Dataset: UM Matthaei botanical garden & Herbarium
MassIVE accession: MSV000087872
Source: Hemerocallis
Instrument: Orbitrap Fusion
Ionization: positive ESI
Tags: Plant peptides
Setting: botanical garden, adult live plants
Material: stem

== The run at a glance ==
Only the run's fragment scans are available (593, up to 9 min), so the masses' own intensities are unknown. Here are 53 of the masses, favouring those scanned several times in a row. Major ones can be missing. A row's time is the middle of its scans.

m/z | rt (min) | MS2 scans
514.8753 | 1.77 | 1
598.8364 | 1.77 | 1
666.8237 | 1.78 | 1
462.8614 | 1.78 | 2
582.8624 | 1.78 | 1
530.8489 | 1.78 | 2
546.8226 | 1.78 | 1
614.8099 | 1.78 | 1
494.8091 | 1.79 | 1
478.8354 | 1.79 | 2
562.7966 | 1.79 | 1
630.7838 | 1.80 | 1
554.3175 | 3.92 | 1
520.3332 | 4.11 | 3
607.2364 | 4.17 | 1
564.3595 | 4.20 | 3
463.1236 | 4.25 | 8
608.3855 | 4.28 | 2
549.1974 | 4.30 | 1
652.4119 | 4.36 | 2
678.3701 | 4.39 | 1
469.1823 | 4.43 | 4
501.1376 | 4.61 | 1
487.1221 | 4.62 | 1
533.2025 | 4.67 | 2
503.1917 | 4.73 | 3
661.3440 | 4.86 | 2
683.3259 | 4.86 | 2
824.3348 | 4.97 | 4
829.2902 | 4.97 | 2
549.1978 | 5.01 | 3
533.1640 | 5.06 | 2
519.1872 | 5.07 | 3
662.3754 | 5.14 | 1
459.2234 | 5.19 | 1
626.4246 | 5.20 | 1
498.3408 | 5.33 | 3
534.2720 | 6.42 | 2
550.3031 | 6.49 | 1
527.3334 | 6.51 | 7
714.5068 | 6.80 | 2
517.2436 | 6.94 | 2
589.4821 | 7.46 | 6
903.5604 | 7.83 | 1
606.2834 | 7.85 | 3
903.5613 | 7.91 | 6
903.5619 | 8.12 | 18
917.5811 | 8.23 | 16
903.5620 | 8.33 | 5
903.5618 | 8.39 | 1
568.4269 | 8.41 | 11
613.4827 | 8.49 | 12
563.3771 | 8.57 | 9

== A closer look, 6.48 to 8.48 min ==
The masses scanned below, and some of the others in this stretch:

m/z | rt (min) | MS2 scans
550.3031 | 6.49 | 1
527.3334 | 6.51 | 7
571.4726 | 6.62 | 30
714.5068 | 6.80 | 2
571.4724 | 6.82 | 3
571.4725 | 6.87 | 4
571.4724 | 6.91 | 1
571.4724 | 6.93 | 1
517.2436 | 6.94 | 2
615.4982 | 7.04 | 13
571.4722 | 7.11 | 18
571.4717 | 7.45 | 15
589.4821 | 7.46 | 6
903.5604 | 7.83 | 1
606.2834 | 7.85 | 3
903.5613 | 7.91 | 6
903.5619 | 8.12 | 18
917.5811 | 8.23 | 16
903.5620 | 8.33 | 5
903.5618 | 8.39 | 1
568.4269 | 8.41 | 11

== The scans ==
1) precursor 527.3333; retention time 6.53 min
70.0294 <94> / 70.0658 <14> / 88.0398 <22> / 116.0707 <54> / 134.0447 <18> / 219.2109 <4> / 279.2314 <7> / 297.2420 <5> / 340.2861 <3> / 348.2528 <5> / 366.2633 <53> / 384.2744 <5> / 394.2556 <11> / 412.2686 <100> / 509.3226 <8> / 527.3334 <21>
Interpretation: Candidate ion formulas, none certain: C27H47N2O8+ 0.63. Top candidate: [M+H]+ of C27H46N2O8. If C27H47N2O8+: assigned product ions: 509.3226 C27H45N2O7+, 412.2686 C22H38NO6+, 384.2744 C21H38NO5+, 366.2633 C21H36NO4+, 348.2528 C21H34NO3+, 297.2420 C18H33O3+, 279.2314 C18H31O2+, 134.0447 C4H8NO4+, 116.0707 C5H10NO2+, 88.0398 C3H6NO2+, 70.0658 C4H8N+, 70.0294 C3H4NO+.

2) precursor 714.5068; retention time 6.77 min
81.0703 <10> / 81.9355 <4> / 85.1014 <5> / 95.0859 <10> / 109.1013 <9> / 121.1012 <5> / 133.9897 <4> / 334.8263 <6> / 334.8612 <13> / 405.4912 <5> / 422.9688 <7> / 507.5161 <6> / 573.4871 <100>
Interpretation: Level 3: PE 34:3 | C39H72NO8P | [M+H]+. Sum composition; the individual chains are not resolved.
Peaks:
- 81.0703 C6H9+
- 85.1014 C6H13+
- 95.0859 C7H11+
- 109.1013 C8H13+
- 121.1012 C9H13+
- 507.5161 C34H67O2+
- 573.4871 C37H65O4+

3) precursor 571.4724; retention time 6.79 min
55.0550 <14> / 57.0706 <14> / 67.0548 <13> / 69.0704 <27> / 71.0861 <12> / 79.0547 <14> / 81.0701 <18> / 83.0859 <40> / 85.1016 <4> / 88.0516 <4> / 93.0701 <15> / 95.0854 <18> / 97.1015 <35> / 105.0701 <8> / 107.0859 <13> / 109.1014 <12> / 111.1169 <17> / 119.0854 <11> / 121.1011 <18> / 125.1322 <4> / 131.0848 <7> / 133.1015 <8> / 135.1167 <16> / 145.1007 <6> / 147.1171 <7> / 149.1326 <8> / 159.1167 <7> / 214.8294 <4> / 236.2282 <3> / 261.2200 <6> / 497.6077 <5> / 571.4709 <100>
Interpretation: The ion is C37H63O4+. Estimated probability 0.99. Class: Glycerolipids.
Peaks:
- 55.0550 C4H7+
- 57.0706 C4H9+
- 67.0548 C5H7+
- 69.0704 C5H9+
- 71.0861 C5H11+
- 79.0547 C6H7+
- 81.0701 C6H9+
- 83.0859 C6H11+
- 85.1016 C6H13+
- 93.0701 C7H9+
- 95.0854 C7H11+
- 97.1015 C7H13+
- 105.0701 C8H9+
- 107.0859 C8H11+
- 109.1014 C8H13+
- 111.1169 C8H15+
- 119.0854 C9H11+
- 121.1011 C9H13+
- 125.1322 C9H17+
- 131.0848 C10H11+
- 133.1015 C10H13+
- 135.1167 C10H15+
- 145.1007 C11H13+
- 147.1171 C11H15+
- 149.1326 C11H17+
- 159.1167 C12H15+
- 571.4709 C37H63O4+ precursor

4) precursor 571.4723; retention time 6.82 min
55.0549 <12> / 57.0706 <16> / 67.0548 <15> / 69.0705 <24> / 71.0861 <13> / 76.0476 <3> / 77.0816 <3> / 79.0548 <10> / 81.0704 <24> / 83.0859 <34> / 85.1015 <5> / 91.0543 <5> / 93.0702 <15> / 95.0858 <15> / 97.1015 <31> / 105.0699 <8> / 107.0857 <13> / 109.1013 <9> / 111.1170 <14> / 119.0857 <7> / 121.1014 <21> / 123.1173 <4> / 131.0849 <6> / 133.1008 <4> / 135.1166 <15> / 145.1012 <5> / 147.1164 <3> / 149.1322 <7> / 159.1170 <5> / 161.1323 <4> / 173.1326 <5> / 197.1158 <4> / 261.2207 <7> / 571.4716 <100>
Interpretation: The ion is C37H63O4+. Estimated probability 0.99. Class: Glycerolipids.
Peaks:
- 55.0549 C4H7+
- 57.0706 C4H9+
- 67.0548 C5H7+
- 69.0705 C5H9+
- 71.0861 C5H11+
- 79.0548 C6H7+
- 81.0704 C6H9+
- 83.0859 C6H11+
- 85.1015 C6H13+
- 91.0543 C7H7+
- 93.0702 C7H9+
- 95.0858 C7H11+
- 97.1015 C7H13+
- 105.0699 C8H9+
- 107.0857 C8H11+
- 109.1013 C8H13+
- 111.1170 C8H15+
- 119.0857 C9H11+
- 121.1014 C9H13+
- 123.1173 C9H15+
- 131.0849 C10H11+
- 133.1008 C10H13+
- 135.1166 C10H15+
- 145.1012 C11H13+
- 147.1164 C11H15+
- 149.1322 C11H17+
- 159.1170 C12H15+
- 161.1323 C12H17+
- 173.1326 C13H17+
- 261.2207 C18H29O+
- 571.4716 C37H63O4+ precursor

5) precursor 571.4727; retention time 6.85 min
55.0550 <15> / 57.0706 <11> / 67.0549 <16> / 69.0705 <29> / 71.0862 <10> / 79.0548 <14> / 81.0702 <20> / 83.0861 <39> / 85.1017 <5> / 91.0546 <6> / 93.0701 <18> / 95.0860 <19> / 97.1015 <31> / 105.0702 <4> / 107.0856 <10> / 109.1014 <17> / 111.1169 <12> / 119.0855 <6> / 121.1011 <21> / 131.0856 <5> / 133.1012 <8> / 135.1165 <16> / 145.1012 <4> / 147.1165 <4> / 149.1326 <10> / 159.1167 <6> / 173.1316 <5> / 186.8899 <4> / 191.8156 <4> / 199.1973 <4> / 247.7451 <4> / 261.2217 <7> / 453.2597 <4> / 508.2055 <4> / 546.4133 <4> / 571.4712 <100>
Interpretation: The ion is C37H63O4+. Estimated probability 0.99. Class: Glycerolipids.
Peaks:
- 55.0550 C4H7+
- 57.0706 C4H9+
- 67.0549 C5H7+
- 69.0705 C5H9+
- 71.0862 C5H11+
- 79.0548 C6H7+
- 81.0702 C6H9+
- 83.0861 C6H11+
- 85.1017 C6H13+
- 91.0546 C7H7+
- 93.0701 C7H9+
- 95.0860 C7H11+
- 97.1015 C7H13+
- 105.0702 C8H9+
- 107.0856 C8H11+
- 109.1014 C8H13+
- 111.1169 C8H15+
- 119.0855 C9H11+
- 121.1011 C9H13+
- 131.0856 C10H11+
- 133.1012 C10H13+
- 135.1165 C10H15+
- 145.1012 C11H13+
- 147.1165 C11H15+
- 149.1326 C11H17+
- 159.1167 C12H15+
- 261.2217 C18H29O+
- 571.4712 C37H63O4+ precursor

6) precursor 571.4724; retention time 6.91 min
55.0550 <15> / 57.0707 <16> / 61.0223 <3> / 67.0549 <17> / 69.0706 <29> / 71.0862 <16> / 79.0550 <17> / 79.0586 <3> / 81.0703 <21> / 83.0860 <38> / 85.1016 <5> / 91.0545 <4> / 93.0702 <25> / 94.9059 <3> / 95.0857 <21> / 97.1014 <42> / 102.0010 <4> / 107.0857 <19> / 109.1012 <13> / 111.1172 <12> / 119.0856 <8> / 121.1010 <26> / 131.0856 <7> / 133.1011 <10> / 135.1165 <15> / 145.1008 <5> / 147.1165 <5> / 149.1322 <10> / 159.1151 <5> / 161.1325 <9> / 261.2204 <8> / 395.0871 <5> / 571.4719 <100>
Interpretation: The ion is C37H63O4+. Estimated probability 0.99. Class: Glycerolipids.
Peaks:
- 55.0550 C4H7+
- 57.0707 C4H9+
- 67.0549 C5H7+
- 69.0706 C5H9+
- 71.0862 C5H11+
- 79.0550 C6H7+
- 81.0703 C6H9+
- 83.0860 C6H11+
- 85.1016 C6H13+
- 91.0545 C7H7+
- 93.0702 C7H9+
- 95.0857 C7H11+
- 97.1014 C7H13+
- 107.0857 C8H11+
- 109.1012 C8H13+
- 111.1172 C8H15+
- 119.0856 C9H11+
- 121.1010 C9H13+
- 131.0856 C10H11+
- 133.1011 C10H13+
- 135.1165 C10H15+
- 145.1008 C11H13+
- 147.1165 C11H15+
- 149.1322 C11H17+
- 161.1325 C12H17+
- 261.2204 C18H29O+
- 571.4719 C37H63O4+ precursor

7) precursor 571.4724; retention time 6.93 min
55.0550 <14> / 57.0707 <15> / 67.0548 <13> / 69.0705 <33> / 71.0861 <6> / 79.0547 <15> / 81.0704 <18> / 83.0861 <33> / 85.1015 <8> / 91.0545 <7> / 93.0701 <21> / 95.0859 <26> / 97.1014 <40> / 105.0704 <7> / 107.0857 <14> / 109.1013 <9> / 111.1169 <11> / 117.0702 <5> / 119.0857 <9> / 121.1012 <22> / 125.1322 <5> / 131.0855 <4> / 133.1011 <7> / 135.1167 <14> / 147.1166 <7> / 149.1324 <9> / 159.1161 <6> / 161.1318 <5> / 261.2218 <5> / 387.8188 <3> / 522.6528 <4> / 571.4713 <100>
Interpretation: The ion is C37H63O4+. Estimated probability 0.99. Class: Glycerolipids.
Peaks:
- 55.0550 C4H7+
- 57.0707 C4H9+
- 67.0548 C5H7+
- 69.0705 C5H9+
- 71.0861 C5H11+
- 79.0547 C6H7+
- 81.0704 C6H9+
- 83.0861 C6H11+
- 85.1015 C6H13+
- 91.0545 C7H7+
- 93.0701 C7H9+
- 95.0859 C7H11+
- 97.1014 C7H13+
- 105.0704 C8H9+
- 107.0857 C8H11+
- 109.1013 C8H13+
- 111.1169 C8H15+
- 117.0702 C9H9+
- 119.0857 C9H11+
- 121.1012 C9H13+
- 125.1322 C9H17+
- 131.0855 C10H11+
- 133.1011 C10H13+
- 135.1167 C10H15+
- 147.1166 C11H15+
- 149.1324 C11H17+
- 159.1161 C12H15+
- 161.1318 C12H17+
- 261.2218 C18H29O+
- 571.4713 C37H63O4+ precursor

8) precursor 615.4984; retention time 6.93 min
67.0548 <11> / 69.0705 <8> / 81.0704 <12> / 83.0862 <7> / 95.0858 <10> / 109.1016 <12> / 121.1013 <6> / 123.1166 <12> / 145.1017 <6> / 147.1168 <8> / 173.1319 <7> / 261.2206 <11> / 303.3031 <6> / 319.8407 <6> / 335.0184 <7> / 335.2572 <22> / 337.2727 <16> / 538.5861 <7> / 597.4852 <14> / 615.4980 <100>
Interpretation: Likely formula C39H66O5 ([M+H]+, ion C39H67O5+). Estimated probability 1.00. Class: Glycerolipids.
Peaks:
- 67.0548 C5H7+
- 69.0705 C5H9+
- 81.0704 C6H9+
- 83.0862 C6H11+
- 95.0858 C7H11+
- 109.1016 C8H13+
- 121.1013 C9H13+
- 123.1166 C9H15+
- 145.1017 C11H13+
- 147.1168 C11H15+
- 173.1319 C13H17+
- 261.2206 C18H29O+
- 335.2572 C21H35O3+
- 337.2727 C21H37O3+
- 597.4852 C39H65O4+ (loss of H2O)
- 615.4980 C39H67O5+ precursor

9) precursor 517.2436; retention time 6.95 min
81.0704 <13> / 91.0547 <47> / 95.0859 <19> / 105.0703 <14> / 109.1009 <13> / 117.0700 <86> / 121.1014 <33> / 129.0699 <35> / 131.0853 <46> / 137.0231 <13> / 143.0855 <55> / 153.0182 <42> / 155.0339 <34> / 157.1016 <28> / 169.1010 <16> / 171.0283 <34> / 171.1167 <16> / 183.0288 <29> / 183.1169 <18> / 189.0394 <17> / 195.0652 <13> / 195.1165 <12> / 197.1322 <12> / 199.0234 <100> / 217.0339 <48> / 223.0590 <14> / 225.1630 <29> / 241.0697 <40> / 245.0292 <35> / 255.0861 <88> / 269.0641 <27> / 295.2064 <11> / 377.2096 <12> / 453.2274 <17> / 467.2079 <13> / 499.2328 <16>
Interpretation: Best ion formula, uncertain: C28H37O9+. Estimated probability 0.69.
Peaks:
- 81.0704 C6H9+
- 91.0547 C7H7+
- 95.0859 C7H11+
- 105.0703 C8H9+
- 109.1009 C8H13+
- 117.0700 C9H9+
- 121.1014 C9H13+
- 129.0699 C10H9+
- 131.0853 C10H11+
- 137.0231 C7H5O3+
- 143.0855 C11H11+
- 153.0182 C7H5O4+
- 155.0339 C7H7O4+
- 157.1016 C12H13+
- 169.1010 C13H13+
- 171.0283 C7H7O5+
- 171.1167 C13H15+
- 183.0288 C8H7O5+
- 183.1169 C14H15+
- 189.0394 C7H9O6+
- 195.0652 C10H11O4+
- 195.1165 C15H15+
- 197.1322 C15H17+
- 199.0234 C8H7O6+
- 217.0339 C8H9O7+
- 225.1630 C17H21+
- 241.0697 C11H13O6+
- 245.0292 C9H9O8+
- 255.0861 C12H15O6+
- 295.2064 C21H27O+
- 377.2096 C25H29O3+
- 453.2274 C27H33O6+ (loss of CH2O2 + H2O)
- 467.2079 C27H31O7+
- 499.2328 C28H35O8+ (loss of H2O)

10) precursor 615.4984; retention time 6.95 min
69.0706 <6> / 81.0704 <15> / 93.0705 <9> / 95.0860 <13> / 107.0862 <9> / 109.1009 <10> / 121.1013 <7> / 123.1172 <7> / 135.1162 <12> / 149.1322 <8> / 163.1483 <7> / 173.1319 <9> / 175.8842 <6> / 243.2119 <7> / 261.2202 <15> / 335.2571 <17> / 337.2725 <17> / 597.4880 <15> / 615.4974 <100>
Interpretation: Likely formula C39H66O5 ([M+H]+, ion C39H67O5+). Estimated probability 0.91. Class: Glycerolipids.
Peaks:
- 69.0706 C5H9+
- 81.0704 C6H9+
- 93.0705 C7H9+
- 95.0860 C7H11+
- 107.0862 C8H11+
- 109.1009 C8H13+
- 121.1013 C9H13+
- 123.1172 C9H15+
- 135.1162 C10H15+
- 149.1322 C11H17+
- 163.1483 C12H19+
- 173.1319 C13H17+
- 243.2119 C18H27+
- 261.2202 C18H29O+
- 335.2571 C21H35O3+
- 337.2725 C21H37O3+
- 597.4880 C39H65O4+ (loss of H2O)
- 615.4974 C39H67O5+ precursor

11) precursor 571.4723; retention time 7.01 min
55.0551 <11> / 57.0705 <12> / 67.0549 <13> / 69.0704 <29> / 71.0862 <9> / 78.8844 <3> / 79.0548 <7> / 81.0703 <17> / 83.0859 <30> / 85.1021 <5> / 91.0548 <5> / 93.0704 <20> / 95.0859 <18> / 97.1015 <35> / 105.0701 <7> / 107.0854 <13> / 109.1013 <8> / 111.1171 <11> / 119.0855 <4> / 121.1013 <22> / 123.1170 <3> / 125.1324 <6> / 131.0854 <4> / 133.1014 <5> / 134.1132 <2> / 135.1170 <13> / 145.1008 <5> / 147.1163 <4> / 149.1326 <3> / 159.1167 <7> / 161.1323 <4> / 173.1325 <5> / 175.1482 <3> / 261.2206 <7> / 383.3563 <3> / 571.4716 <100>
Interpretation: The ion is C37H63O4+. Estimated probability 0.99. Class: Glycerolipids.
Peaks:
- 55.0551 C4H7+
- 57.0705 C4H9+
- 67.0549 C5H7+
- 69.0704 C5H9+
- 71.0862 C5H11+
- 79.0548 C6H7+
- 81.0703 C6H9+
- 83.0859 C6H11+
- 85.1021 C6H13+
- 91.0548 C7H7+
- 93.0704 C7H9+
- 95.0859 C7H11+
- 97.1015 C7H13+
- 105.0701 C8H9+
- 107.0854 C8H11+
- 109.1013 C8H13+
- 111.1171 C8H15+
- 119.0855 C9H11+
- 121.1013 C9H13+
- 123.1170 C9H15+
- 125.1324 C9H17+
- 131.0854 C10H11+
- 133.1014 C10H13+
- 135.1170 C10H15+
- 145.1008 C11H13+
- 147.1163 C11H15+
- 149.1326 C11H17+
- 159.1167 C12H15+
- 161.1323 C12H17+
- 173.1325 C13H17+
- 175.1482 C13H19+
- 261.2206 C18H29O+
- 571.4716 C37H63O4+ precursor

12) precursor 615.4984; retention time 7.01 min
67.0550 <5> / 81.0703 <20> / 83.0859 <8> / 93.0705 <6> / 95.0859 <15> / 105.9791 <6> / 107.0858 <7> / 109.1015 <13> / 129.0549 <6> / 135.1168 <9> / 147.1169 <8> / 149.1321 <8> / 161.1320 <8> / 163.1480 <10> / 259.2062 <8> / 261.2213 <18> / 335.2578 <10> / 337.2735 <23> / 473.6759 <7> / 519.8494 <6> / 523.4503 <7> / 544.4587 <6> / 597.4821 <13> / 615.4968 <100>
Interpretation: Likely formula C39H66O5 ([M+H]+, ion C39H67O5+). Estimated probability 0.91. Class: Glycerolipids.
Peaks:
- 67.0550 C5H7+
- 81.0703 C6H9+
- 83.0859 C6H11+
- 93.0705 C7H9+
- 95.0859 C7H11+
- 107.0858 C8H11+
- 109.1015 C8H13+
- 129.0549 C6H9O3+
- 135.1168 C10H15+
- 147.1169 C11H15+
- 149.1321 C11H17+
- 161.1320 C12H17+
- 163.1480 C12H19+
- 259.2062 C18H27O+
- 261.2213 C18H29O+
- 335.2578 C21H35O3+
- 337.2735 C21H37O3+
- 523.4503 C36H59O2+ (loss of C3H8O3)
- 615.4968 C39H67O5+ precursor

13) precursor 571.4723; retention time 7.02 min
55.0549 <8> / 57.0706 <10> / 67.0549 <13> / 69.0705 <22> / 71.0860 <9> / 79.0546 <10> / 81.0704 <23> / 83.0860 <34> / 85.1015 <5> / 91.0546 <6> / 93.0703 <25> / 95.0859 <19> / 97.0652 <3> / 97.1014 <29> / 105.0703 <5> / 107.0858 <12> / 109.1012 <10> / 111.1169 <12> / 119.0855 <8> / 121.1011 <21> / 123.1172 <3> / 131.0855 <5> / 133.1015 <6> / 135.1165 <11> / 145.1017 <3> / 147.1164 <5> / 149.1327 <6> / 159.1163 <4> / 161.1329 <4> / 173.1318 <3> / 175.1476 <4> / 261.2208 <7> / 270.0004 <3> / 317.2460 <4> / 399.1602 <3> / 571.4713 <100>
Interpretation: The ion is C37H63O4+. Estimated probability 0.99. Class: Glycerolipids.
Peaks:
- 55.0549 C4H7+
- 57.0706 C4H9+
- 67.0549 C5H7+
- 69.0705 C5H9+
- 71.0860 C5H11+
- 79.0546 C6H7+
- 81.0704 C6H9+
- 83.0860 C6H11+
- 85.1015 C6H13+
- 91.0546 C7H7+
- 93.0703 C7H9+
- 95.0859 C7H11+
- 97.0652 C6H9O+
- 97.1014 C7H13+
- 105.0703 C8H9+
- 107.0858 C8H11+
- 109.1012 C8H13+
- 111.1169 C8H15+
- 119.0855 C9H11+
- 121.1011 C9H13+
- 123.1172 C9H15+
- 131.0855 C10H11+
- 133.1015 C10H13+
- 135.1165 C10H15+
- 145.1017 C11H13+
- 147.1164 C11H15+
- 149.1327 C11H17+
- 159.1163 C12H15+
- 161.1329 C12H17+
- 173.1318 C13H17+
- 175.1476 C13H19+
- 261.2208 C18H29O+
- 571.4713 C37H63O4+ precursor

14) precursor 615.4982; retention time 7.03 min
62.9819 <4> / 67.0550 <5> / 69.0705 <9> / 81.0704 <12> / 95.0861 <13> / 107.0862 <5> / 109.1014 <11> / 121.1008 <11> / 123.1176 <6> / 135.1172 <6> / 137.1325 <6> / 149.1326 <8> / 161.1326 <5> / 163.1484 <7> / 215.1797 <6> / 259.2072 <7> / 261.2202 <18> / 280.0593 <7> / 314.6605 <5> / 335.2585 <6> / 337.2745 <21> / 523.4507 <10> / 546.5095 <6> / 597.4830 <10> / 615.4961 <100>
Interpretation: Likely formula C39H66O5 ([M+H]+, ion C39H67O5+). Estimated probability 0.91. Class: Glycerolipids.
Peaks:
- 67.0550 C5H7+
- 69.0705 C5H9+
- 81.0704 C6H9+
- 95.0861 C7H11+
- 107.0862 C8H11+
- 109.1014 C8H13+
- 121.1008 C9H13+
- 123.1176 C9H15+
- 135.1172 C10H15+
- 137.1325 C10H17+
- 149.1326 C11H17+
- 161.1326 C12H17+
- 163.1484 C12H19+
- 215.1797 C16H23+
- 259.2072 C18H27O+
- 261.2202 C18H29O+
- 335.2585 C21H35O3+
- 337.2745 C21H37O3+
- 523.4507 C36H59O2+ (loss of C3H8O3)
- 615.4961 C39H67O5+ precursor

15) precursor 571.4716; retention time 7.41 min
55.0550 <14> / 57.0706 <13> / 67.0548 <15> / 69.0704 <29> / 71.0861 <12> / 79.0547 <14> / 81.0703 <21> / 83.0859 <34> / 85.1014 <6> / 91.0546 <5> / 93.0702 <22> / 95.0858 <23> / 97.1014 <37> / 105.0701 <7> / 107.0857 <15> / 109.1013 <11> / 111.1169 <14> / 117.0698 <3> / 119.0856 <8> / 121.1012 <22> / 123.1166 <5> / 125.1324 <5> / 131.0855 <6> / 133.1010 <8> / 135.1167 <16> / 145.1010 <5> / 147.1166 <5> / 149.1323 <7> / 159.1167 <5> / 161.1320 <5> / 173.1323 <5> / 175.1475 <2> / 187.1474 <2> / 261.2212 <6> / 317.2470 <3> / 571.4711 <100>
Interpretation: Best ion formula, uncertain: C37H63O4+.
Peaks:
- 55.0550 C4H7+
- 57.0706 C4H9+
- 67.0548 C5H7+
- 69.0704 C5H9+
- 71.0861 C5H11+
- 79.0547 C6H7+
- 81.0703 C6H9+
- 83.0859 C6H11+
- 85.1014 C6H13+
- 91.0546 C7H7+
- 93.0702 C7H9+
- 95.0858 C7H11+
- 97.1014 C7H13+
- 105.0701 C8H9+
- 107.0857 C8H11+
- 109.1013 C8H13+
- 111.1169 C8H15+
- 117.0698 C9H9+
- 119.0856 C9H11+
- 121.1012 C9H13+
- 123.1166 C9H15+
- 125.1324 C9H17+
- 131.0855 C10H11+
- 133.1010 C10H13+
- 135.1167 C10H15+
- 145.1010 C11H13+
- 147.1166 C11H15+
- 149.1323 C11H17+
- 159.1167 C12H15+
- 161.1320 C12H17+
- 173.1323 C13H17+
- 175.1475 C13H19+
- 187.1474 C14H19+
- 261.2212 C18H29O+
- 317.2470 C21H33O2+
- 571.4711 C37H63O4+ precursor

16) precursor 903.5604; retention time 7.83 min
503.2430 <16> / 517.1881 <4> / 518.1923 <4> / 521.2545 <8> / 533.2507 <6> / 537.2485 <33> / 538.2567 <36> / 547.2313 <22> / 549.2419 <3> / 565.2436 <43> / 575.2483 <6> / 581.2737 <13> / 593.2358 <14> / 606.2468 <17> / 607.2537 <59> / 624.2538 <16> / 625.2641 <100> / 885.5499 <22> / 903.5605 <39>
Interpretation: Tentatively C=Cc1c(C)c2cc3nc(c4c5nc(cc6[nH]c(cc1[nH]2)c(C)c6CC)C(C)=C5C(=O)OC4(O)C(=O)OC)C(CCC(=O)OCC=C(C)CCCC(C)CCCC(C)CCCC(C)C)C3C or a related isomer (C55H74N4O7, [M+H]+). Estimated probability 0.62. Class: Tetrapyrroles and derivatives.
Peaks:
- 517.1881 C31H25N4O4+
- 537.2485 C32H33N4O4+
- 547.2313 C30H33N3O7+•
- 565.2436 C33H33N4O5+
- 575.2483 C31H35N4O7+
- 581.2737 C34H37N4O5+
- 606.2468 C37H36NO7+
- 607.2537 C35H35N4O6+
- 625.2641 C35H37N4O7+
- 885.5499 C55H73N4O6+ (loss of H2O)
- 903.5605 C55H75N4O7+ precursor

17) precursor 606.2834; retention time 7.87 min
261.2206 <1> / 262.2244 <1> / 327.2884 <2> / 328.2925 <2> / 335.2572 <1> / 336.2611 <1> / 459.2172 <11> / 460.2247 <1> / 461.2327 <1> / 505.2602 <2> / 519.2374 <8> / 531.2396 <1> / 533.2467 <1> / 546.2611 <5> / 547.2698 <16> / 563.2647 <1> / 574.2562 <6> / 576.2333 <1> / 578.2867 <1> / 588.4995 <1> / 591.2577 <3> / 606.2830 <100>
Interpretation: Losses from the precursor: CH4O to 574.2562, C2H4O2 to 546.2611.

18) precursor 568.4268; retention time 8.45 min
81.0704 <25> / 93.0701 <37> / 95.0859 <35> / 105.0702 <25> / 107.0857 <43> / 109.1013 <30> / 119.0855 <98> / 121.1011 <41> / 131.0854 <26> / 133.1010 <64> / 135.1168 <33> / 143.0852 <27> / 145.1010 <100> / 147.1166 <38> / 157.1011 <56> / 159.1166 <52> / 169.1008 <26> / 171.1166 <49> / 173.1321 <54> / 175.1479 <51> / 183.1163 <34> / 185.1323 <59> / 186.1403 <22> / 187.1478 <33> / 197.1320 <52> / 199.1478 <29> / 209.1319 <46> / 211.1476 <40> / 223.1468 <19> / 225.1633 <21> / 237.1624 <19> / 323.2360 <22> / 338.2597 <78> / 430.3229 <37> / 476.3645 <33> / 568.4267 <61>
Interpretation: Candidate ion formulas, none certain: C38H54N3O+ 0.15. Low-mass fragments fit 173.1321 C13H17+, 171.1166 C13H15+, 169.1008 C13H13+, 159.1166 C12H15+, 157.1011 C12H13+, 147.1166 C11H15+, 145.1010 C11H13+, 143.0852 C11H11+, 135.1168 C10H15+, 133.1010 C10H13+, 131.0854 C10H11+, 121.1011 C9H13+, 119.0855 C9H11+, 109.1013 C8H13+, 107.0857 C8H11+, 105.0702 C8H9+, 95.0859 C7H11+, 93.0701 C7H9+, 81.0704 C6H9+.

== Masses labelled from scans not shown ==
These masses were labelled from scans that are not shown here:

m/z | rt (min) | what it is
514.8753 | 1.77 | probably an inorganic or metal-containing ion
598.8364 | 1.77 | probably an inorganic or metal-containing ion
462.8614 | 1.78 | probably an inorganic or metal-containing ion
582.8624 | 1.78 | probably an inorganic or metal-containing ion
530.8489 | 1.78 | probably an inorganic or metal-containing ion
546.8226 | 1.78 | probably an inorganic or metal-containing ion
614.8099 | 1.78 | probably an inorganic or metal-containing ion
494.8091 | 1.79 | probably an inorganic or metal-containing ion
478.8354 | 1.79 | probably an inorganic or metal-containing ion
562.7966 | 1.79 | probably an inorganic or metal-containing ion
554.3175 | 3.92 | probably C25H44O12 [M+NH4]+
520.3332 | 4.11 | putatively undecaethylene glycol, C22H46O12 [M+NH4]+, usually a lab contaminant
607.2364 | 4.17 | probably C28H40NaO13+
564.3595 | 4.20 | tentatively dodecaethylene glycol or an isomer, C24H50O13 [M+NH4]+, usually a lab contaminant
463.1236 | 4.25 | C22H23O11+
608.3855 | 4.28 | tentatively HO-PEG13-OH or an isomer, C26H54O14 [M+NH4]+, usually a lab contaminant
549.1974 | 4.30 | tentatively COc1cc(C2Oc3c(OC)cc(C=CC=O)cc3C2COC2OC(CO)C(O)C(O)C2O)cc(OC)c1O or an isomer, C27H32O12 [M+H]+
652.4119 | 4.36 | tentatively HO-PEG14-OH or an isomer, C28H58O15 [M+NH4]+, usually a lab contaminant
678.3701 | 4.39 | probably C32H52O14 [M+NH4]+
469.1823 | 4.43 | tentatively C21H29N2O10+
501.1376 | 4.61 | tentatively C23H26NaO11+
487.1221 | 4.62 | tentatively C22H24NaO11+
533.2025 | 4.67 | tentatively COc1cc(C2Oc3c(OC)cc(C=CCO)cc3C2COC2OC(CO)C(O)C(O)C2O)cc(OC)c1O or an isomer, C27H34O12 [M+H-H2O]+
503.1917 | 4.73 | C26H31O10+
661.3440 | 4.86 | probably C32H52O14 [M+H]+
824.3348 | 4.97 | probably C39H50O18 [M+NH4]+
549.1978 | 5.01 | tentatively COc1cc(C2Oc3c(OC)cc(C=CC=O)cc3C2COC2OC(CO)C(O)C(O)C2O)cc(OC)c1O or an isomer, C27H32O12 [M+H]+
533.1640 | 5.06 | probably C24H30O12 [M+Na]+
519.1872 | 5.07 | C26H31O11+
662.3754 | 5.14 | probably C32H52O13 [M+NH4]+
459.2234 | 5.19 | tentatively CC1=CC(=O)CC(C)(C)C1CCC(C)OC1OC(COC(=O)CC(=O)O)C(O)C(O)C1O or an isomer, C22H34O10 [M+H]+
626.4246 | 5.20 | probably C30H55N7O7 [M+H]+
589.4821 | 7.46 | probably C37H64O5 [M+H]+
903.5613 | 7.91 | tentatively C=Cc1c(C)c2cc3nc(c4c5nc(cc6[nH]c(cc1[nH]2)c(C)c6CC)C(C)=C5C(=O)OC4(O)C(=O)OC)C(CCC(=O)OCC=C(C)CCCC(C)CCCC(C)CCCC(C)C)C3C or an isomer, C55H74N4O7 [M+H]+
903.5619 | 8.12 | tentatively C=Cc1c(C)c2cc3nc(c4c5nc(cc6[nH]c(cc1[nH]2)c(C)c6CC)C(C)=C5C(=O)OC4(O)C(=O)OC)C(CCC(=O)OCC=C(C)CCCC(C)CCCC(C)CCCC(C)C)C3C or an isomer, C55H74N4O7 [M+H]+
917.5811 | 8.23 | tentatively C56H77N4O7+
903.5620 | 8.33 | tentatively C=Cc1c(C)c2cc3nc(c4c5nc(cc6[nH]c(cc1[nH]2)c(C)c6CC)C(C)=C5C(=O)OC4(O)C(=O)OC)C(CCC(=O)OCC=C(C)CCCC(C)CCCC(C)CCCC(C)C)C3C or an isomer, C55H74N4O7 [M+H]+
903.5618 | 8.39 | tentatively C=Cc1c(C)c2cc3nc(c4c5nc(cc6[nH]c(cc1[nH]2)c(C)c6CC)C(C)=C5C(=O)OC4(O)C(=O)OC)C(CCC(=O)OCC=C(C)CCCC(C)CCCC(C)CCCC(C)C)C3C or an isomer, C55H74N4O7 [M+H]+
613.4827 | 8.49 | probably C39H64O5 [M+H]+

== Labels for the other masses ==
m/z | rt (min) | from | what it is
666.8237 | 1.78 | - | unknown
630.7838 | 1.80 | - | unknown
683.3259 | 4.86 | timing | probably [M+Na]+ of the molecule that gives 661.3440 (C32H52O14)
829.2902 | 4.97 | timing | probably [M+Na]+ of the molecule that gives 824.3348 (C39H50O18)
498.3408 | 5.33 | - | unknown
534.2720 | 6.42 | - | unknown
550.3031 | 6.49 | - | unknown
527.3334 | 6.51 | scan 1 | unknown
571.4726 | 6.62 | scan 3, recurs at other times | C37H63O4+ (perhaps background, or a peak's tail)
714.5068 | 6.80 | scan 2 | PE 34:3, C39H72NO8P [M+H]+
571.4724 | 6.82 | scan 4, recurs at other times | C37H63O4+ (perhaps background, or a peak's tail)
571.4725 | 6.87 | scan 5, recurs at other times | C37H63O4+ (perhaps background, or a peak's tail)
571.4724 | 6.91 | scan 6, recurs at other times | C37H63O4+ (perhaps background, or a peak's tail)
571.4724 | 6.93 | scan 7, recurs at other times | C37H63O4+ (perhaps background, or a peak's tail)
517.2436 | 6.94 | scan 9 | tentatively C28H37O9+
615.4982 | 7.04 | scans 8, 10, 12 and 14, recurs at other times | probably C39H66O5 [M+H]+ (perhaps background, or a peak's tail)
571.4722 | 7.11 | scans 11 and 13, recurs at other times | C37H63O4+ (perhaps background, or a peak's tail)
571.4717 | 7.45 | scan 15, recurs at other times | tentatively C37H63O4+ (perhaps background, or a peak's tail)
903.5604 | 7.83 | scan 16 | tentatively C=Cc1c(C)c2cc3nc(c4c5nc(cc6[nH]c(cc1[nH]2)c(C)c6CC)C(C)=C5C(=O)OC4(O)C(=O)OC)C(CCC(=O)OCC=C(C)CCCC(C)CCCC(C)CCCC(C)C)C3C or an isomer, C55H74N4O7 [M+H]+
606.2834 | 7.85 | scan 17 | unknown
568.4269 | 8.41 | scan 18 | unknown
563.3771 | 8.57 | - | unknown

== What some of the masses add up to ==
- At 4.86 min, 2 masses probably come from one molecule, C32H52O14: 661.3440 [M+H]+ and 683.3259 [M+Na]+.
- At 4.97 min, 2 masses probably come from one molecule, C39H50O18: 824.3348 [M+NH4]+ and 829.2902 [M+Na]+.